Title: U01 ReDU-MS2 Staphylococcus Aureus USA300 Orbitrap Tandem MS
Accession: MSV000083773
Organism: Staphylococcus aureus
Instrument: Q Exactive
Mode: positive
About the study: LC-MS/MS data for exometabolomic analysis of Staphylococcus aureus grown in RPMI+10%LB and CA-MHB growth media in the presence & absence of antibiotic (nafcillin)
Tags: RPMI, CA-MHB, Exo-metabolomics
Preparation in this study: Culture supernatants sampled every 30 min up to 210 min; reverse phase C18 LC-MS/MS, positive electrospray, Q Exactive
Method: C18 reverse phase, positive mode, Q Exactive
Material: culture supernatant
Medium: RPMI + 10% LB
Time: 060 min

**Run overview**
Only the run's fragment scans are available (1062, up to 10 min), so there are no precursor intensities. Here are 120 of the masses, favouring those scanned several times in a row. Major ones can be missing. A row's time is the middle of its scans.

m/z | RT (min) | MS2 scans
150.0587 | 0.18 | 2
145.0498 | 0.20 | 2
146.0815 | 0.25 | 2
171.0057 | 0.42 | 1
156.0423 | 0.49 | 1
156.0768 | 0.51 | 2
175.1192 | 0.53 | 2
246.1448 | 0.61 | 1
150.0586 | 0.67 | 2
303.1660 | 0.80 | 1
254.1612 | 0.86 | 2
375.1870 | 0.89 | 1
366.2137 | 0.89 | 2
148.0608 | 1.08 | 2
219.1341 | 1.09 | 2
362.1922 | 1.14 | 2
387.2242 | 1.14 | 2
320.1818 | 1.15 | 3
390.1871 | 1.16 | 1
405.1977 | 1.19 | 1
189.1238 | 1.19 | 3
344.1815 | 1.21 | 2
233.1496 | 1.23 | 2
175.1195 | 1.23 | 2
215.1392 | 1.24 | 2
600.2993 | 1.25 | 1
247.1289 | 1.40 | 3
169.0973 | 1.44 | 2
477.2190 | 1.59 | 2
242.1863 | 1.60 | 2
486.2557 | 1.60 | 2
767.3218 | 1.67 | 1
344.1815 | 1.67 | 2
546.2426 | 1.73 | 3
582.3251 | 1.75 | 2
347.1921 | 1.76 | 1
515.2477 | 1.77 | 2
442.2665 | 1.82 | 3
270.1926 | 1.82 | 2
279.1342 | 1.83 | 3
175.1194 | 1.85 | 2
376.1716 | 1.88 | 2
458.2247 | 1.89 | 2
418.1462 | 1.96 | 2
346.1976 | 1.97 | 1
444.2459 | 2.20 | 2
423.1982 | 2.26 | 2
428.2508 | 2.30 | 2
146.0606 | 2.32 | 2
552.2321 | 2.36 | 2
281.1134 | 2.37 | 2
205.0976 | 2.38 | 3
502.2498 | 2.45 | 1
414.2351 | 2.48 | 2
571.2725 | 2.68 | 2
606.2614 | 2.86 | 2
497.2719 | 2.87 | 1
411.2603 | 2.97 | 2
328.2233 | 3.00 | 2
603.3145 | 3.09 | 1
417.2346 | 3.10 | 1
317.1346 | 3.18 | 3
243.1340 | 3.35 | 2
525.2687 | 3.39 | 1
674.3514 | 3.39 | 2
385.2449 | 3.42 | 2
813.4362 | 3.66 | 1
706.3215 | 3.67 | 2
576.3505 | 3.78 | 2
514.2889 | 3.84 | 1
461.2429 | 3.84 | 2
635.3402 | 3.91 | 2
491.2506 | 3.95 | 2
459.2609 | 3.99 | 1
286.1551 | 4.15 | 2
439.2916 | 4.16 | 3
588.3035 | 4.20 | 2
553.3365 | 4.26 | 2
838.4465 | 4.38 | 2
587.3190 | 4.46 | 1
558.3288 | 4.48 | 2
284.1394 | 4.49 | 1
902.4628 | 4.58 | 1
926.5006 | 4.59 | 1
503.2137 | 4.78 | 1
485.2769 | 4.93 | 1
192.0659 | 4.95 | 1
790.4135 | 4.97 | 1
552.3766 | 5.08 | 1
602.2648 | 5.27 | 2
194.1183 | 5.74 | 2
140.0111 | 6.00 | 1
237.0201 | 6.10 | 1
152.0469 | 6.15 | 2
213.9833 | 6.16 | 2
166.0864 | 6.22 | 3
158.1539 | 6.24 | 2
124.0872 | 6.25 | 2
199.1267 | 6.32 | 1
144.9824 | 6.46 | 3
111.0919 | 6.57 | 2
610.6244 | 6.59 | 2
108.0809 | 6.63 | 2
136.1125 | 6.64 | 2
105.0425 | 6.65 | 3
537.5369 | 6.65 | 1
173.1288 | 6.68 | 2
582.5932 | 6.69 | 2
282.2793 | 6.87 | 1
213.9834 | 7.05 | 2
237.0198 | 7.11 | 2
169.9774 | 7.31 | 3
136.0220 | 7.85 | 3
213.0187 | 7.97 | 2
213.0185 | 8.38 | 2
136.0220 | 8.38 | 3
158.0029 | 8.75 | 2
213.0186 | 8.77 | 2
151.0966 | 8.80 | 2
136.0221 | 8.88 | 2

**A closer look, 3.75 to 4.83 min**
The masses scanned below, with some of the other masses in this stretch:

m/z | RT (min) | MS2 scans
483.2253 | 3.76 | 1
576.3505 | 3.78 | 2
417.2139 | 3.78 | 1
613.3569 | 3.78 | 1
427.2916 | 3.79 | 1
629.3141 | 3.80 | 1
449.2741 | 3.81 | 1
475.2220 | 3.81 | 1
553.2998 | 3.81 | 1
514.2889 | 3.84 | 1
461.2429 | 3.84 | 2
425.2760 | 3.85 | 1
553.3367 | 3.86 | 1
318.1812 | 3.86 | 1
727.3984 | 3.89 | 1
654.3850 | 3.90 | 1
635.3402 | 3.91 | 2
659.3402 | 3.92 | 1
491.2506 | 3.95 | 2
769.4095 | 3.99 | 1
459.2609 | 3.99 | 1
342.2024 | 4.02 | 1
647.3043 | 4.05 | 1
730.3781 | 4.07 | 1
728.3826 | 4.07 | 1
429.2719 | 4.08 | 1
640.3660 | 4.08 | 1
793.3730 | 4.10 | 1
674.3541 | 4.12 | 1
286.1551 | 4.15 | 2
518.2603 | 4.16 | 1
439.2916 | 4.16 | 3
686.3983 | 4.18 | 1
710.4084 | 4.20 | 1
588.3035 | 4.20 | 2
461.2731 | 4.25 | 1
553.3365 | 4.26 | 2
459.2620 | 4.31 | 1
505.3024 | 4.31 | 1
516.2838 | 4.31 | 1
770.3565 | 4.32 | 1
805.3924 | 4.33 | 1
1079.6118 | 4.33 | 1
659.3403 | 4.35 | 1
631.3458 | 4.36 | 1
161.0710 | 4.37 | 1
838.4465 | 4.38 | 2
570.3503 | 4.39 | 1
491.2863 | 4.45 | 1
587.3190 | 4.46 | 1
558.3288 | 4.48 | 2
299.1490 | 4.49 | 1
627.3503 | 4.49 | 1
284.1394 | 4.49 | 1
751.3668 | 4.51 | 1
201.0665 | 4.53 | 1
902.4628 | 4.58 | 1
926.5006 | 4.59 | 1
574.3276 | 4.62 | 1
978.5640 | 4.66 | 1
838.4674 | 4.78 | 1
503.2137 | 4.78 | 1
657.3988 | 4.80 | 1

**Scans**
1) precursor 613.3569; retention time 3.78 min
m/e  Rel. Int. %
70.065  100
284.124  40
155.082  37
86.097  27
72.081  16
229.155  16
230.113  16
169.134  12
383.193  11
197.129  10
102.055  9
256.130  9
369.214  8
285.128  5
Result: C28H49N6O9+; most likely C28H48N6O9 as [M+H]+. No structure assigned. This scan alone may not settle the call. Confidence 0.90.
Annotated peaks: m/z 383.193 C17H27N4O6+ | m/z 284.124 C12H18N3O5+ | m/z 256.130 C11H18N3O4+ | m/z 230.113 C9H16N3O4+ | m/z 229.155 C11H21N2O3+ | m/z 197.129 C10H17N2O2+ | m/z 169.134 C9H17N2O+ | m/z 155.082 C7H11N2O2+ | m/z 102.055 C4H8NO2+ | m/z 86.097 C5H12N+ | m/z 72.081 C4H10N+ | m/z 70.065 C4H8N+

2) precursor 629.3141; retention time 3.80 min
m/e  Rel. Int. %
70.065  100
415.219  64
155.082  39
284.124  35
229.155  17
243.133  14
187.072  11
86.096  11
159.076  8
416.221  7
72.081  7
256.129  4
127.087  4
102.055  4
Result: C27H45N6O11+; most likely C27H44N6O11 as [M+H]+. No structure assigned. Confidence 0.76.
Annotated peaks: m/z 284.124 C12H18N3O5+ | m/z 256.129 C11H18N3O4+ | m/z 243.133 C9H17N5O3+• | m/z 229.155 C11H21N2O3+ | m/z 187.072 C7H11N2O4+ | m/z 159.076 C6H11N2O3+ | m/z 155.082 C7H11N2O2+ | m/z 127.087 C6H11N2O+ | m/z 102.055 C4H8NO2+ | m/z 86.096 C5H12N+ | m/z 72.081 C4H10N+ | m/z 70.065 C4H8N+

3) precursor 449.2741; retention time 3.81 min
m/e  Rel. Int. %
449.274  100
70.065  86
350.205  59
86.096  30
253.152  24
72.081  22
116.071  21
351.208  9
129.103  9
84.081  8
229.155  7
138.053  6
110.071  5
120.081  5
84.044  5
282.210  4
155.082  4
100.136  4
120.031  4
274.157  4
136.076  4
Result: C21H38N4NaO5+; most likely C21H38N4O5 as [M+Na]+. No structure assigned. Confidence 0.94. Likely class: Polypeptides.
Annotated peaks: m/z 449.274 precursor | m/z 350.205 C16H29N3NaO4+ loss of C5H9NO | m/z 253.152 C11H22N2NaO3+ loss of C10H16N2O2 | m/z 229.155 C11H21N2O3+ | m/z 155.082 C7H11N2O2+ | m/z 138.053 C5H9NNaO2+ | m/z 136.076 C8H10NO+ | m/z 129.103 C6H13N2O+ | m/z 120.081 C8H10N+ | m/z 116.071 C5H10NO2+ | m/z 110.071 C5H8N3+ | m/z 86.096 C5H12N+ | m/z 84.081 C5H10N+ | m/z 84.044 C4H6NO+ | m/z 72.081 C4H10N+ | m/z 70.065 C4H8N+

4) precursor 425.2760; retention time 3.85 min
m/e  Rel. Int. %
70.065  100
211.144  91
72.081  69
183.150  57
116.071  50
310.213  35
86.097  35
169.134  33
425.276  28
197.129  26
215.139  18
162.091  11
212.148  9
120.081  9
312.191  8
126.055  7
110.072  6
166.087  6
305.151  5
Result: C21H37N4O5+; most likely C21H36N4O5 as [M+H]+. No structure assigned. Confidence 0.99.
Possible structures for C21H36N4O5 [M+H]+ (probability): CC(C)CC(N)C(=O)N1CCCC1C(=O)NC(C(=O)N1CCCC1C(=O)O)C(C)C (in silico) 0.11 | CCC(C)C(N)C(=O)N1CCCC1C(=O)NC(C(=O)N1CCCC1C(=O)O)C(C)C (in silico) 0.03 | not listed 0.86
Annotated peaks: m/z 425.276 precursor | m/z 312.191 C15H26N3O4+ loss of C6H11NO | m/z 310.213 C16H28N3O3+ loss of C5H9NO2 | m/z 215.139 C10H19N2O3+ | m/z 211.144 C11H19N2O2+ | m/z 197.129 C10H17N2O2+ | m/z 183.150 C10H19N2O+ | m/z 169.134 C9H17N2O+ | m/z 166.087 C9H12NO2+ | m/z 162.091 C10H12NO+ | m/z 126.055 C6H8NO2+ | m/z 120.081 C8H10N+ | m/z 116.071 C5H10NO2+ | m/z 110.072 C5H8N3+ | m/z 86.097 C5H12N+ | m/z 72.081 C4H10N+ | m/z 70.065 C4H8N+

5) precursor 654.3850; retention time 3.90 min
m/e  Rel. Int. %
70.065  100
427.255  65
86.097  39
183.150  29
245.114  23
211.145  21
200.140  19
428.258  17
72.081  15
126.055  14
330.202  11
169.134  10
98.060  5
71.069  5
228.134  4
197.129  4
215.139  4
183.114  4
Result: C30H52N7O9+; most likely C30H51N7O9 as [M+H]+. No structure assigned. Confidence 0.91. Likely class: Polypeptides.
Possible structures for C30H51N7O9 [M+H]+ (probability): CCC(C)C(NC(=O)C(N)CC(N)=O)C(=O)N1CCCC1C(=O)N1CCCC1C(=O)NC(CC(C)C)C(=O)NC(C(=O)O)C(C)O 0.52 | CC(C)CC(NC(=O)C1CCCN1C(=O)C1CCCN1C(=O)C(CC(C)C)NC(=O)C(N)CC(N)=O)C(=O)NC(C(=O)O)C(C)O 0.06 | CCC(C)C(NC(=O)C1CCCN1C(=O)C1CCCN1C(=O)C(NC(=O)C(N)CC(N)=O)C(C)CC)C(=O)NC(C(=O)O)C(C)O (in silico) 0.03 | not listed 0.39
Annotated peaks: m/z 427.255 C20H35N4O6+ | m/z 330.202 C15H28N3O5+ | m/z 245.114 C10H17N2O5+ | m/z 228.134 C10H18N3O3+ | m/z 215.139 C10H19N2O3+ | m/z 211.145 C11H19N2O2+ | m/z 200.140 C9H18N3O2+ | m/z 197.129 C10H17N2O2+ | m/z 183.150 C10H19N2O+ | m/z 183.114 C9H15N2O2+ | m/z 169.134 C9H17N2O+ | m/z 126.055 C6H8NO2+ | m/z 98.060 C5H8NO+ | m/z 86.097 C5H12N+ | m/z 72.081 C4H10N+ | m/z 70.065 C4H8N+

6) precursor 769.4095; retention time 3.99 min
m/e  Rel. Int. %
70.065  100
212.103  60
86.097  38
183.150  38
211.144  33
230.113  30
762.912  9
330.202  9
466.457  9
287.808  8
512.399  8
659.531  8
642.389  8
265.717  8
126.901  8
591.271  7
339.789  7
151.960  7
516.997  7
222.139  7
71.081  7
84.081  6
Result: Composition C34H57N8O12+; not identified further. This ion alone may not settle the call. Confidence 0.93.
Annotated peaks: m/z 230.113 C9H16N3O4+ | m/z 212.103 C9H14N3O3+ | m/z 211.144 C11H19N2O2+ | m/z 183.150 C10H19N2O+ | m/z 86.097 C5H12N+ | m/z 84.081 C5H10N+ | m/z 70.065 C4H8N+

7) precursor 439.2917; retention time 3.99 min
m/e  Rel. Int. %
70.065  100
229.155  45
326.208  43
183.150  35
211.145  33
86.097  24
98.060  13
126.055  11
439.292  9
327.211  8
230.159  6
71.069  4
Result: C22H39N4O5+; most likely C22H38N4O5 as [M+H]+. No structure assigned. Confidence 1.00.
Possible structures for C22H38N4O5 [M+H]+ (probability): CC(C)CC(N)C(=O)N1CCCC1C(=O)N1CCCC1C(=O)NC(CC(C)C)C(=O)O 0.04 | CCC(C)C(NC(=O)C1CCCN1C(=O)C1CCCN1C(=O)C(N)CC(C)C)C(=O)O (in silico) 0.04 | CCC(C)C(N)C(=O)N1CCCC1C(=O)N1CCCC1C(=O)NC(C(=O)O)C(C)CC (in silico) 0.03 | CCC(C)C(N)C(=O)N1CCCC1C(=O)N1CCCC1C(=O)NC(CC(C)C)C(=O)O (in silico) 0.03 | not listed 0.86
Annotated peaks: m/z 439.292 precursor | m/z 326.208 C16H28N3O4+ loss of C6H11NO | m/z 229.155 C11H21N2O3+ | m/z 211.145 C11H19N2O2+ | m/z 183.150 C10H19N2O+ | m/z 126.055 C6H8NO2+ | m/z 98.060 C5H8NO+ | m/z 86.097 C5H12N+ | m/z 70.065 C4H8N+

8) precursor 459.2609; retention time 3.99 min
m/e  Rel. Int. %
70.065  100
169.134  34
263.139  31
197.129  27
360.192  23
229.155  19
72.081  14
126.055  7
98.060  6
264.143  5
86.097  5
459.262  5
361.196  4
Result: C24H35N4O5+; most likely C24H34N4O5 as [M+H]+. No structure assigned. Confidence 0.98. Likely class: Polypeptides.
Possible structures for C24H34N4O5 [M+H]+ (probability): CC(C)C(N)C(=O)N1CCCC1C(=O)N1CCCC1C(=O)NC(Cc1ccccc1)C(=O)O (in silico) 0.22 | not listed 0.78
Annotated peaks: m/z 459.262 precursor | m/z 360.192 C19H26N3O4+ loss of C5H9NO | m/z 263.139 C14H19N2O3+ loss of C10H16N2O2 | m/z 229.155 C11H21N2O3+ | m/z 197.129 C10H17N2O2+ | m/z 169.134 C9H17N2O+ | m/z 126.055 C6H8NO2+ | m/z 98.060 C5H8NO+ | m/z 86.097 C5H12N+ | m/z 72.081 C4H10N+ | m/z 70.065 C4H8N+

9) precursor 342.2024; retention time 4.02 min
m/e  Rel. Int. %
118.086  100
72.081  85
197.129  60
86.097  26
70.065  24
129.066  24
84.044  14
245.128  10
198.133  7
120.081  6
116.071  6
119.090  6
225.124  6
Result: Composition C16H28N3O5+; not identified further. Confidence 0.97.
Annotated peaks: m/z 245.128 C14H17N2O2+ | m/z 225.124 C11H17N2O3+ loss of C5H11NO2 | m/z 197.129 C10H17N2O2+ loss of C6H11NO3 | m/z 129.066 C5H9N2O2+ | m/z 120.081 C8H10N+ | m/z 118.086 C5H12NO2+ | m/z 116.071 C5H10NO2+ | m/z 86.097 C5H12N+ | m/z 84.044 C4H6NO+ | m/z 72.081 C4H10N+ | m/z 70.065 C4H8N+

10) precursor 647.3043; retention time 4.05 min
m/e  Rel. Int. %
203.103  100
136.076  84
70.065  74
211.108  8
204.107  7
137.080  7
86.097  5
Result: Composition C30H43N6O10+; not identified further. Confidence 0.99. Likely class: Polypeptides.
Annotated peaks: m/z 211.108 C10H15N2O3+ | m/z 203.103 C8H15N2O4+ | m/z 136.076 C8H10NO+ | m/z 86.097 C5H12N+ | m/z 70.065 C4H8N+

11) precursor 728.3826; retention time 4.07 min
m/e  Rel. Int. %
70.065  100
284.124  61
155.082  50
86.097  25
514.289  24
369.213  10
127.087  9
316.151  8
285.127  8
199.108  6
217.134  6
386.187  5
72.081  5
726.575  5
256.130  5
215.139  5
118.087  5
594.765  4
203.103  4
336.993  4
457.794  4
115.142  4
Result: C32H54N7O12+; most likely C32H53N7O12 as [M+H]+. No structure assigned. Confidence 0.96.
Annotated peaks: m/z 514.289 C23H40N5O8+ | m/z 386.187 C24H24N3O2+ | m/z 316.151 C13H22N3O6+ | m/z 284.124 C12H18N3O5+ | m/z 256.130 C11H18N3O4+ | m/z 217.134 C13H17N2O+ | m/z 203.103 C8H15N2O4+ | m/z 199.108 C9H15N2O3+ | m/z 155.082 C7H11N2O2+ | m/z 127.087 C6H11N2O+ | m/z 118.087 C5H12NO2+ | m/z 86.097 C5H12N+ | m/z 72.081 C4H10N+ | m/z 70.065 C4H8N+

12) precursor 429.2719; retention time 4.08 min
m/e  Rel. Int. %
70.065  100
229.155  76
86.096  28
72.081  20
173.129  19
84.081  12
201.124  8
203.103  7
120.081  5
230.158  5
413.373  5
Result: C20H37N4O6+; most likely C20H36N4O6 as [M+H]+. No structure assigned. Confidence 0.97.
Possible structures for C20H36N4O6 [M+H]+ (probability): CCC(C)C(NC(=O)C1CCCN1C(=O)C(NC(=O)C(N)C(C)O)C(C)C)C(=O)O (in silico) 0.09 | CC(C)CC(NC(=O)C1CCCN1C(=O)C(NC(=O)C(N)C(C)O)C(C)C)C(=O)O (in silico) 0.03 | not listed 0.88
Annotated peaks: m/z 229.155 C11H21N2O3+ | m/z 203.103 C8H15N2O4+ | m/z 201.124 C9H17N2O3+ | m/z 173.129 C8H17N2O2+ | m/z 120.081 C8H10N+ | m/z 86.096 C5H12N+ | m/z 84.081 C5H10N+ | m/z 72.081 C4H10N+ | m/z 70.065 C4H8N+

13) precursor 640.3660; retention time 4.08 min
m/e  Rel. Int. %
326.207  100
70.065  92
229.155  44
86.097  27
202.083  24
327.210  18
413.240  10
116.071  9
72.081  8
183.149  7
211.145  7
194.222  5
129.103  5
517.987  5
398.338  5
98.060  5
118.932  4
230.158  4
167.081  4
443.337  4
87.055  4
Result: C29H50N7O9+; most likely C29H49N7O9 as [M+H]+. No structure assigned. Confidence 0.96. Likely class: Polypeptides.
Annotated peaks: m/z 413.240 C19H33N4O6+ | m/z 398.338 C22H44N3O3+ | m/z 326.207 C16H28N3O4+ | m/z 229.155 C11H21N2O3+ | m/z 211.145 C11H19N2O2+ | m/z 202.083 C7H12N3O4+ | m/z 183.149 C10H19N2O+ | m/z 167.081 C8H11N2O2+ | m/z 129.103 C6H13N2O+ | m/z 116.071 C5H10NO2+ | m/z 98.060 C5H8NO+ | m/z 87.055 C3H7N2O+ | m/z 86.097 C5H12N+ | m/z 72.081 C4H10N+ | m/z 70.065 C4H8N+

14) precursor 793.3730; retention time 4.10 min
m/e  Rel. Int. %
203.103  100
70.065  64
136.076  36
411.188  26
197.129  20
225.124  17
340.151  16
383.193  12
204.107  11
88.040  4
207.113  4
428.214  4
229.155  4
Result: C35H53N8O13+; most likely C35H49N7O13 as [M+NH4]+. No structure assigned. Confidence 0.96.
Possible structures for C35H49N7O13 [M+NH4]+ (probability): CC(C)CC(NC(=O)C1CCC(=O)N1)C(=O)NC(CC(=O)O)C(=O)NC(C)C(=O)NC(Cc1ccc(O)cc1)C(=O)N1CCCC1C(=O)NC(CO)C(=O)O (in silico) 0.11 | not listed 0.89
Annotated peaks: m/z 340.151 C15H22N3O6+ | m/z 229.155 C11H21N2O3+ | m/z 225.124 C11H17N2O3+ | m/z 207.113 C11H15N2O2+ | m/z 197.129 C10H17N2O2+ | m/z 136.076 C8H10NO+ | m/z 88.040 C3H6NO2+ | m/z 70.065 C4H8N+

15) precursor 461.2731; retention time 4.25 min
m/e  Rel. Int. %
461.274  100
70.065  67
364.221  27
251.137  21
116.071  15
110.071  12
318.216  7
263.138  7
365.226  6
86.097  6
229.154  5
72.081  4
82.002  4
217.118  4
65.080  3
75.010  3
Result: C22H38N4NaO5+; most likely C22H38N4O5 as [M+Na]+. No structure assigned. Confidence 0.91.
Annotated peaks: m/z 461.274 precursor | m/z 364.221 C17H31N3NaO4+ loss of C5H7NO | m/z 318.216 C16H29N3NaO2+ loss of C6H9NO3 | m/z 251.137 C11H20N2NaO3+ | m/z 229.154 C11H21N2O3+ | m/z 217.118 C9H17N2O4+ | m/z 116.071 C5H10NO2+ | m/z 110.071 C5H8N3+ | m/z 86.097 C5H12N+ | m/z 72.081 C4H10N+ | m/z 70.065 C4H8N+

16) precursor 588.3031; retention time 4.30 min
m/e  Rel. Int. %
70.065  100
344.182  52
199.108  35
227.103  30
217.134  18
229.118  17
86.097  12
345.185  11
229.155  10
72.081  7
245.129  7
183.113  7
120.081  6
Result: C29H42N5O8+; most likely C29H41N5O8 as [M+H]+. No structure assigned. Confidence 0.93.
Possible structures for C29H41N5O8 [M+H]+ (probability): CC(C)C(NC(=O)C(CCC(=O)O)NC(=O)C1CCCN1C(=O)C(Cc1ccccc1)NC(=O)C1CCCN1)C(=O)O (in silico) 0.17 | CC(C)C(NC(=O)C(CCC(=O)O)NC(=O)C1CCCN1C(=O)C1CCCN1C(=O)C(N)Cc1ccccc1)C(=O)O (in silico) 0.05 | not listed 0.78
Annotated peaks: m/z 344.182 C15H26N3O6+ | m/z 245.129 C14H17N2O2+ | m/z 229.155 C11H21N2O3+ | m/z 229.118 C10H17N2O4+ | m/z 227.103 C10H15N2O4+ | m/z 217.134 C13H17N2O+ | m/z 199.108 C9H15N2O3+ | m/z 183.113 C9H15N2O2+ | m/z 120.081 C8H10N+ | m/z 86.097 C5H12N+ | m/z 72.081 C4H10N+ | m/z 70.065 C4H8N+

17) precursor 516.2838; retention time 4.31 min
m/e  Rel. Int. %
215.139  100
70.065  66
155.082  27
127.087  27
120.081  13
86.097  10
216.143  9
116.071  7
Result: Composition C26H38N5O6+; not identified further. Confidence 1.00. Likely class: Polypeptides.
Annotated peaks: m/z 215.139 C10H19N2O3+ | m/z 155.082 C7H11N2O2+ | m/z 127.087 C6H11N2O+ | m/z 120.081 C8H10N+ | m/z 116.071 C5H10NO2+ | m/z 86.097 C5H12N+ | m/z 70.065 C4H8N+

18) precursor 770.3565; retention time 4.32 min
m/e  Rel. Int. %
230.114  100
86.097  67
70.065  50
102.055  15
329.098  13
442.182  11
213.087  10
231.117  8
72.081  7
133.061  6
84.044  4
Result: C33H52N7O14+; most likely C33H51N7O14 as [M+H]+. No structure assigned. Confidence 0.95. Likely class: Carboxylic acids and derivatives.
Annotated peaks: m/z 329.098 C13H17N2O8+ | m/z 230.114 C9H16N3O4+ | m/z 213.087 C9H13N2O4+ | m/z 133.061 C4H9N2O3+ | m/z 102.055 C4H8NO2+ | m/z 86.097 C5H12N+ | m/z 84.044 C4H6NO+ | m/z 72.081 C4H10N+ | m/z 70.065 C4H8N+

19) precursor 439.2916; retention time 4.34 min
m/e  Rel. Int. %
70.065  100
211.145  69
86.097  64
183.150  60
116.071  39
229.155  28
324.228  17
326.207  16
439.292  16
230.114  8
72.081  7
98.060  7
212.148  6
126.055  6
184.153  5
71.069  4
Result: C22H39N4O5+; most likely C22H38N4O5 as [M+H]+. No structure assigned. Confidence 0.97. Likely class: Polypeptides.
Possible structures for C22H38N4O5 [M+H]+ (probability): CC(C)CC(N)C(=O)N1CCCC1C(=O)N1CCCC1C(=O)NC(CC(C)C)C(=O)O 0.04 | CCC(C)C(NC(=O)C1CCCN1C(=O)C1CCCN1C(=O)C(N)CC(C)C)C(=O)O (in silico) 0.04 | CCC(C)C(N)C(=O)N1CCCC1C(=O)N1CCCC1C(=O)NC(C(=O)O)C(C)CC (in silico) 0.03 | CCC(C)C(N)C(=O)N1CCCC1C(=O)N1CCCC1C(=O)NC(CC(C)C)C(=O)O (in silico) 0.03 | not listed 0.86
Annotated peaks: m/z 439.292 precursor | m/z 326.207 C16H28N3O4+ loss of C6H11NO | m/z 324.228 C17H30N3O3+ loss of C5H9NO2 | m/z 230.114 C9H16N3O4+ | m/z 229.155 C11H21N2O3+ | m/z 211.145 C11H19N2O2+ | m/z 183.150 C10H19N2O+ | m/z 126.055 C6H8NO2+ | m/z 116.071 C5H10NO2+ | m/z 98.060 C5H8NO+ | m/z 86.097 C5H12N+ | m/z 72.081 C4H10N+ | m/z 70.065 C4H8N+

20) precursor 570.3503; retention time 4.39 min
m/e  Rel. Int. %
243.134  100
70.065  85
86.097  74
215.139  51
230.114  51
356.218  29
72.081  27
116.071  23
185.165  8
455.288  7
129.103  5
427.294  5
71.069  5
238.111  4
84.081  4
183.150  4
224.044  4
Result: C27H48N5O8+; most likely C27H47N5O8 as [M+H]+. No structure assigned. Confidence 0.99.
Annotated peaks: m/z 455.288 C22H39N4O6+ loss of C5H9NO2 | m/z 356.218 C17H30N3O5+ | m/z 243.134 C11H19N2O4+ | m/z 230.114 C9H16N3O4+ | m/z 215.139 C10H19N2O3+ | m/z 185.165 C10H21N2O+ | m/z 183.150 C10H19N2O+ | m/z 129.103 C6H13N2O+ | m/z 116.071 C5H10NO2+ | m/z 86.097 C5H12N+ | m/z 84.081 C5H10N+ | m/z 72.081 C4H10N+ | m/z 70.065 C4H8N+

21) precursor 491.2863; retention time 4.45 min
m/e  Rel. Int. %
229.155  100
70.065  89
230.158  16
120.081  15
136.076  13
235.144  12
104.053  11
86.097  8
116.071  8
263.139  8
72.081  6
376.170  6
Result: C25H39N4O6+; most likely C25H38N4O6 as [M+H]+. No structure assigned. Confidence 0.86.
Possible structures for C25H38N4O6 [M+H]+ (probability): tyrosyl-l-valyl-l-prolyl-l-leucine, CC(C)CC(NC(=O)C1CCCN1C(=O)C(NC(=O)C(N)Cc1ccc(O)cc1)C(C)C)C(=O)O 0.18 | CCC(C)C(NC(=O)C1CCCN1C(=O)C(NC(=O)C(N)Cc1ccc(O)cc1)C(C)C)C(=O)O (in silico) 0.03 | not listed 0.79
Annotated peaks: m/z 263.139 C14H19N2O3+ | m/z 235.144 C13H19N2O2+ | m/z 229.155 C11H21N2O3+ | m/z 136.076 C8H10NO+ | m/z 120.081 C8H10N+ | m/z 116.071 C5H10NO2+ | m/z 86.097 C5H12N+ | m/z 72.081 C4H10N+ | m/z 70.065 C4H8N+

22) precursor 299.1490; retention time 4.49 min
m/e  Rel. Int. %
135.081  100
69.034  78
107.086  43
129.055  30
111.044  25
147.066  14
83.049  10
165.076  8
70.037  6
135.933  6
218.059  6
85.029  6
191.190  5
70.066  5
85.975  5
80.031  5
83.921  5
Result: C15H23O6+; most likely C15H22O6 as [M+H]+. No structure assigned. Confidence 0.96.
Possible structures for C15H22O6 [M+H]+ (probability): Cc1ccc(C2OCC(O)C(C(O)C(O)CO)O2)cc1C 0.14 | Cc1ccc(C2OC(CO)C(O)C(C(O)CO)O2)cc1C 0.11 | Cc1ccc(C2OCC(O)C(C(O)C(O)CO)O2)c(C)c1 0.05 | not listed 0.70
Annotated peaks: m/z 165.076 C6H13O5+ loss of C9H10O | m/z 147.066 C6H11O4+ loss of C9H12O2 | m/z 135.081 C9H11O+ loss of C6H12O5 | m/z 129.055 C6H9O3+ loss of C9H14O3 | m/z 111.044 C6H7O2+ loss of C9H16O4 | m/z 107.086 C8H11+ loss of C7H12O6 | m/z 85.029 C4H5O2+ | m/z 83.049 C5H7O+ | m/z 69.034 C4H5O+

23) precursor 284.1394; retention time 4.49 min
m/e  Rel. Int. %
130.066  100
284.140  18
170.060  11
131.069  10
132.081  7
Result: Neutral formula C16H17N3O2 ([M+H]+); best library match cyclo(L-Trp-L-Pro), SMILES C(c1c[nH]c2ccccc12)C1NC(=O)C2CCCN2C1=O. (Organic acids and derivatives > Carboxylic acids and derivatives).
Annotated peaks: m/z 284.140 precursor | m/z 170.060 C11H8NO+ loss of C5H10N2O | m/z 132.081 C9H10N+ (*Cc1c[nH]c2ccccc12) | m/z 130.066 C9H8N+ indolylmethyl (quinolinium)

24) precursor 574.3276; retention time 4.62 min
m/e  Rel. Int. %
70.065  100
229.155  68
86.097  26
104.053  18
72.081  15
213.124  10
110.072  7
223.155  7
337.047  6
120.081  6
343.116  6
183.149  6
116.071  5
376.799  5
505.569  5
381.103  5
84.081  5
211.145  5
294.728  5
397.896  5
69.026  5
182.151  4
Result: Best ion formula, uncertain: C26H48N5O7S+. Confidence 0.57.
Annotated peaks: m/z 229.155 C11H21N2O3+ | m/z 213.124 C10H17N2O3+ | m/z 211.145 C11H19N2O2+ | m/z 183.149 C10H19N2O+ | m/z 120.081 C8H10N+ | m/z 116.071 C5H10NO2+ | m/z 110.072 C5H8N3+ | m/z 104.053 C4H10NS+ | m/z 86.097 C5H12N+ | m/z 84.081 C5H10N+ | m/z 72.081 C4H10N+ | m/z 70.065 C4H8N+

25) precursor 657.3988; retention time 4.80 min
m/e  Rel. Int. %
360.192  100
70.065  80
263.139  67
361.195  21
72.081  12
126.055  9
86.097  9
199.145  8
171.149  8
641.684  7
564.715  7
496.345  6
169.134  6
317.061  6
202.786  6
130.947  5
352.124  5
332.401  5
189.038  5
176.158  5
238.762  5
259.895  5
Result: [M+H]+ of C34H52N6O7; a weak lead is CC(C)C(N)C(=O)NC(C(=O)NC(C(=O)N1CCCC1C(=O)N1CCCC1C(=O)NC(Cc1ccccc1)C(=O)O)C(C)C)C(C)C or something close to it. Confidence 0.65. Likely class: Polypeptides.
Annotated peaks: m/z 360.192 C19H26N3O4+ | m/z 263.139 C14H19N2O3+ | m/z 199.145 C10H19N2O2+ | m/z 171.149 C9H19N2O+ | m/z 169.134 C9H17N2O+ | m/z 126.055 C6H8NO2+ | m/z 86.097 C5H12N+ | m/z 72.081 C4H10N+ | m/z 70.065 C4H8N+

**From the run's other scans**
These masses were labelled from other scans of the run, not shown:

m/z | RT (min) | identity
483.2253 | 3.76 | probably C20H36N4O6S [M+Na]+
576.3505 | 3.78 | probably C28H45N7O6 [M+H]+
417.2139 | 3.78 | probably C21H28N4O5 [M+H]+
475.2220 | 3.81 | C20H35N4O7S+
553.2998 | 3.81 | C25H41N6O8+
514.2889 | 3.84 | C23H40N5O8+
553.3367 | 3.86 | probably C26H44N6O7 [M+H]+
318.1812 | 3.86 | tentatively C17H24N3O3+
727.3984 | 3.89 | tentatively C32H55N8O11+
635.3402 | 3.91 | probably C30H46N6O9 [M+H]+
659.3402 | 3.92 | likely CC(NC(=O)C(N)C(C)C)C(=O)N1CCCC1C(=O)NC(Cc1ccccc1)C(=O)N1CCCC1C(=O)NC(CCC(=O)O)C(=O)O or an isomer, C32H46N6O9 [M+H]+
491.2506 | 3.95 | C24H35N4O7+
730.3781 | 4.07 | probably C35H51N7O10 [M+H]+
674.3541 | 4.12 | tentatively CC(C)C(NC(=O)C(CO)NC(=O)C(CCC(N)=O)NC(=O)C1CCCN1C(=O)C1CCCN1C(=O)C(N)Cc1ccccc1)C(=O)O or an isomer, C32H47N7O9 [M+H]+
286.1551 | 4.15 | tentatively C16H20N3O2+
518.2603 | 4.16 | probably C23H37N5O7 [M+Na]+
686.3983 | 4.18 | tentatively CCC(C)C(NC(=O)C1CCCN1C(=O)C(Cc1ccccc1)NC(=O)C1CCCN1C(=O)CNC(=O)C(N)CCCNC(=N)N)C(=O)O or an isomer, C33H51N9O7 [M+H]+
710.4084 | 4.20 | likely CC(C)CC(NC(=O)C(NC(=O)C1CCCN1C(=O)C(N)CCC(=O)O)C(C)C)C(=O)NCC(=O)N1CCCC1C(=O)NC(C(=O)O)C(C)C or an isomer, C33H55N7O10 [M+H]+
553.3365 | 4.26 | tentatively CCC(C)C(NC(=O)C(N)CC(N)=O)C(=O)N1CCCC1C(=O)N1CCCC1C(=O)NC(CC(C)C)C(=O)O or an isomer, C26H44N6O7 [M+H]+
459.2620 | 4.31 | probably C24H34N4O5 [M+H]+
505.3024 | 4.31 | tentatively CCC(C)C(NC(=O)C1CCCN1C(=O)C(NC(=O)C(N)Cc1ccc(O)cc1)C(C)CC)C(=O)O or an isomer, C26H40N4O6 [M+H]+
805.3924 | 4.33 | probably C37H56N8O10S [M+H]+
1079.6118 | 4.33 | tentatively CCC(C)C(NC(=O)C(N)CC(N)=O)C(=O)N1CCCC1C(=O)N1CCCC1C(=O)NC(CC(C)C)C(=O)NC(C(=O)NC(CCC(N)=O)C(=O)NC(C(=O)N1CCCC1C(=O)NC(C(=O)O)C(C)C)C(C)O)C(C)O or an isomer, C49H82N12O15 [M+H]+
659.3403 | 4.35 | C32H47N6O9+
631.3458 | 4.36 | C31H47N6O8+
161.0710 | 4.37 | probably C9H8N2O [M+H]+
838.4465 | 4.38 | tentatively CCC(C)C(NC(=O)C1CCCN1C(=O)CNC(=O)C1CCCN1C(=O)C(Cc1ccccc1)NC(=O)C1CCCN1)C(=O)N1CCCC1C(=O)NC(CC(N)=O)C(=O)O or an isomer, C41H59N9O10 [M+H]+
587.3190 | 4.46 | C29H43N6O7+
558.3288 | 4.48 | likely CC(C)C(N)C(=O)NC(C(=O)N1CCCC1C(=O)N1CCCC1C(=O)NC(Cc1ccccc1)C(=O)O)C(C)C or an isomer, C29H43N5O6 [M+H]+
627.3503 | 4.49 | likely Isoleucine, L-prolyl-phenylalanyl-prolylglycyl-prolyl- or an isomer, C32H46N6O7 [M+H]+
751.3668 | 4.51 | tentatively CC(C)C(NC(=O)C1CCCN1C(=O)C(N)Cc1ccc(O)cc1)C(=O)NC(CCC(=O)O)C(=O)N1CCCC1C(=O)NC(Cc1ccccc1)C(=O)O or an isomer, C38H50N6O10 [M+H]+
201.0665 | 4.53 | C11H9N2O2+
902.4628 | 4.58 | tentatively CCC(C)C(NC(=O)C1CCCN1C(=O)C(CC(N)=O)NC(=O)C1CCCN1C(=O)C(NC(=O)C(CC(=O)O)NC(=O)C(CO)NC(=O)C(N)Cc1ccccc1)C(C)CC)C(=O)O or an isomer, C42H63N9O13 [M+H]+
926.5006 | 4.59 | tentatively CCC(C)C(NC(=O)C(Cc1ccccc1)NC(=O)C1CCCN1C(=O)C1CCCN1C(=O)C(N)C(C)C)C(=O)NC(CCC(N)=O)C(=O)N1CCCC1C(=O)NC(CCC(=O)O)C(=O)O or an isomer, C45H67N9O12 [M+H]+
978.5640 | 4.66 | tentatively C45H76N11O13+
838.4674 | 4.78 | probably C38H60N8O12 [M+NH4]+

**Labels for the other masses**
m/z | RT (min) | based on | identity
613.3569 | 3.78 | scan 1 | probably C28H48N6O9 [M+H]+
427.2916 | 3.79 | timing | probably [M+H]+ of the molecule that gives 449.2741 (C21H38N4O5)
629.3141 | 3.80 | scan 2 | probably C27H44N6O11 [M+H]+
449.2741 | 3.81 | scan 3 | probably C21H38N4O5 [M+Na]+
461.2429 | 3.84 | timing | probably [M+H]+ of the molecule that gives 483.2253 (C20H36N4O6S)
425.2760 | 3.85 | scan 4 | probably C21H36N4O5 [M+H]+
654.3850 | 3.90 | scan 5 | probably C30H51N7O9 [M+H]+
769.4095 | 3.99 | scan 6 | probably C34H57N8O12+
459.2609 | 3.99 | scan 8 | probably C24H34N4O5 [M+H]+
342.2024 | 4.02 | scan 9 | C16H28N3O5+
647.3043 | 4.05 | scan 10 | C30H43N6O10+
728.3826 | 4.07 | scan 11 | probably C32H53N7O12 [M+H]+
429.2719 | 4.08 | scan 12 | probably C20H36N4O6 [M+H]+
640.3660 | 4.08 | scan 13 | probably C29H49N7O9 [M+H]+
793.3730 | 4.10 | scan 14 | probably C35H49N7O13 [M+NH4]+
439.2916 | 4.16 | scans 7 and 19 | probably C22H38N4O5 [M+H]+
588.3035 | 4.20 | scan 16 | probably C29H41N5O8 [M+H]+
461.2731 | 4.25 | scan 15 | probably C22H38N4O5 [M+Na]+
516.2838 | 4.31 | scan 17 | C26H38N5O6+
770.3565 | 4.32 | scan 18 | probably C33H51N7O14 [M+H]+
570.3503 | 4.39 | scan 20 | probably C27H47N5O8 [M+H]+
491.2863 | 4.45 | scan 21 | probably C25H38N4O6 [M+H]+
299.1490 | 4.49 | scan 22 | probably C15H22O6 [M+H]+
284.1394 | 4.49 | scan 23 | putatively cyclo(L-Trp-L-Pro), C16H17N3O2 [M+H]+
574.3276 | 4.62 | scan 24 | tentatively C26H48N5O7S+
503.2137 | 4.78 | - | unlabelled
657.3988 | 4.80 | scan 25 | tentatively CC(C)C(N)C(=O)NC(C(=O)NC(C(=O)N1CCCC1C(=O)N1CCCC1C(=O)NC(Cc1ccccc1)C(=O)O)C(C)C)C(C)C or an isomer, C34H52N6O7 [M+H]+

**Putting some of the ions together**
- At 3.76 min, 2 masses probably come from one molecule, C20H36N4O6S: 483.2253 [M+Na]+ and 461.2429 [M+H]+.
- At 3.81 min, 2 masses probably come from one molecule, C21H38N4O5: 449.2741 [M+Na]+ and 427.2916 [M+H]+.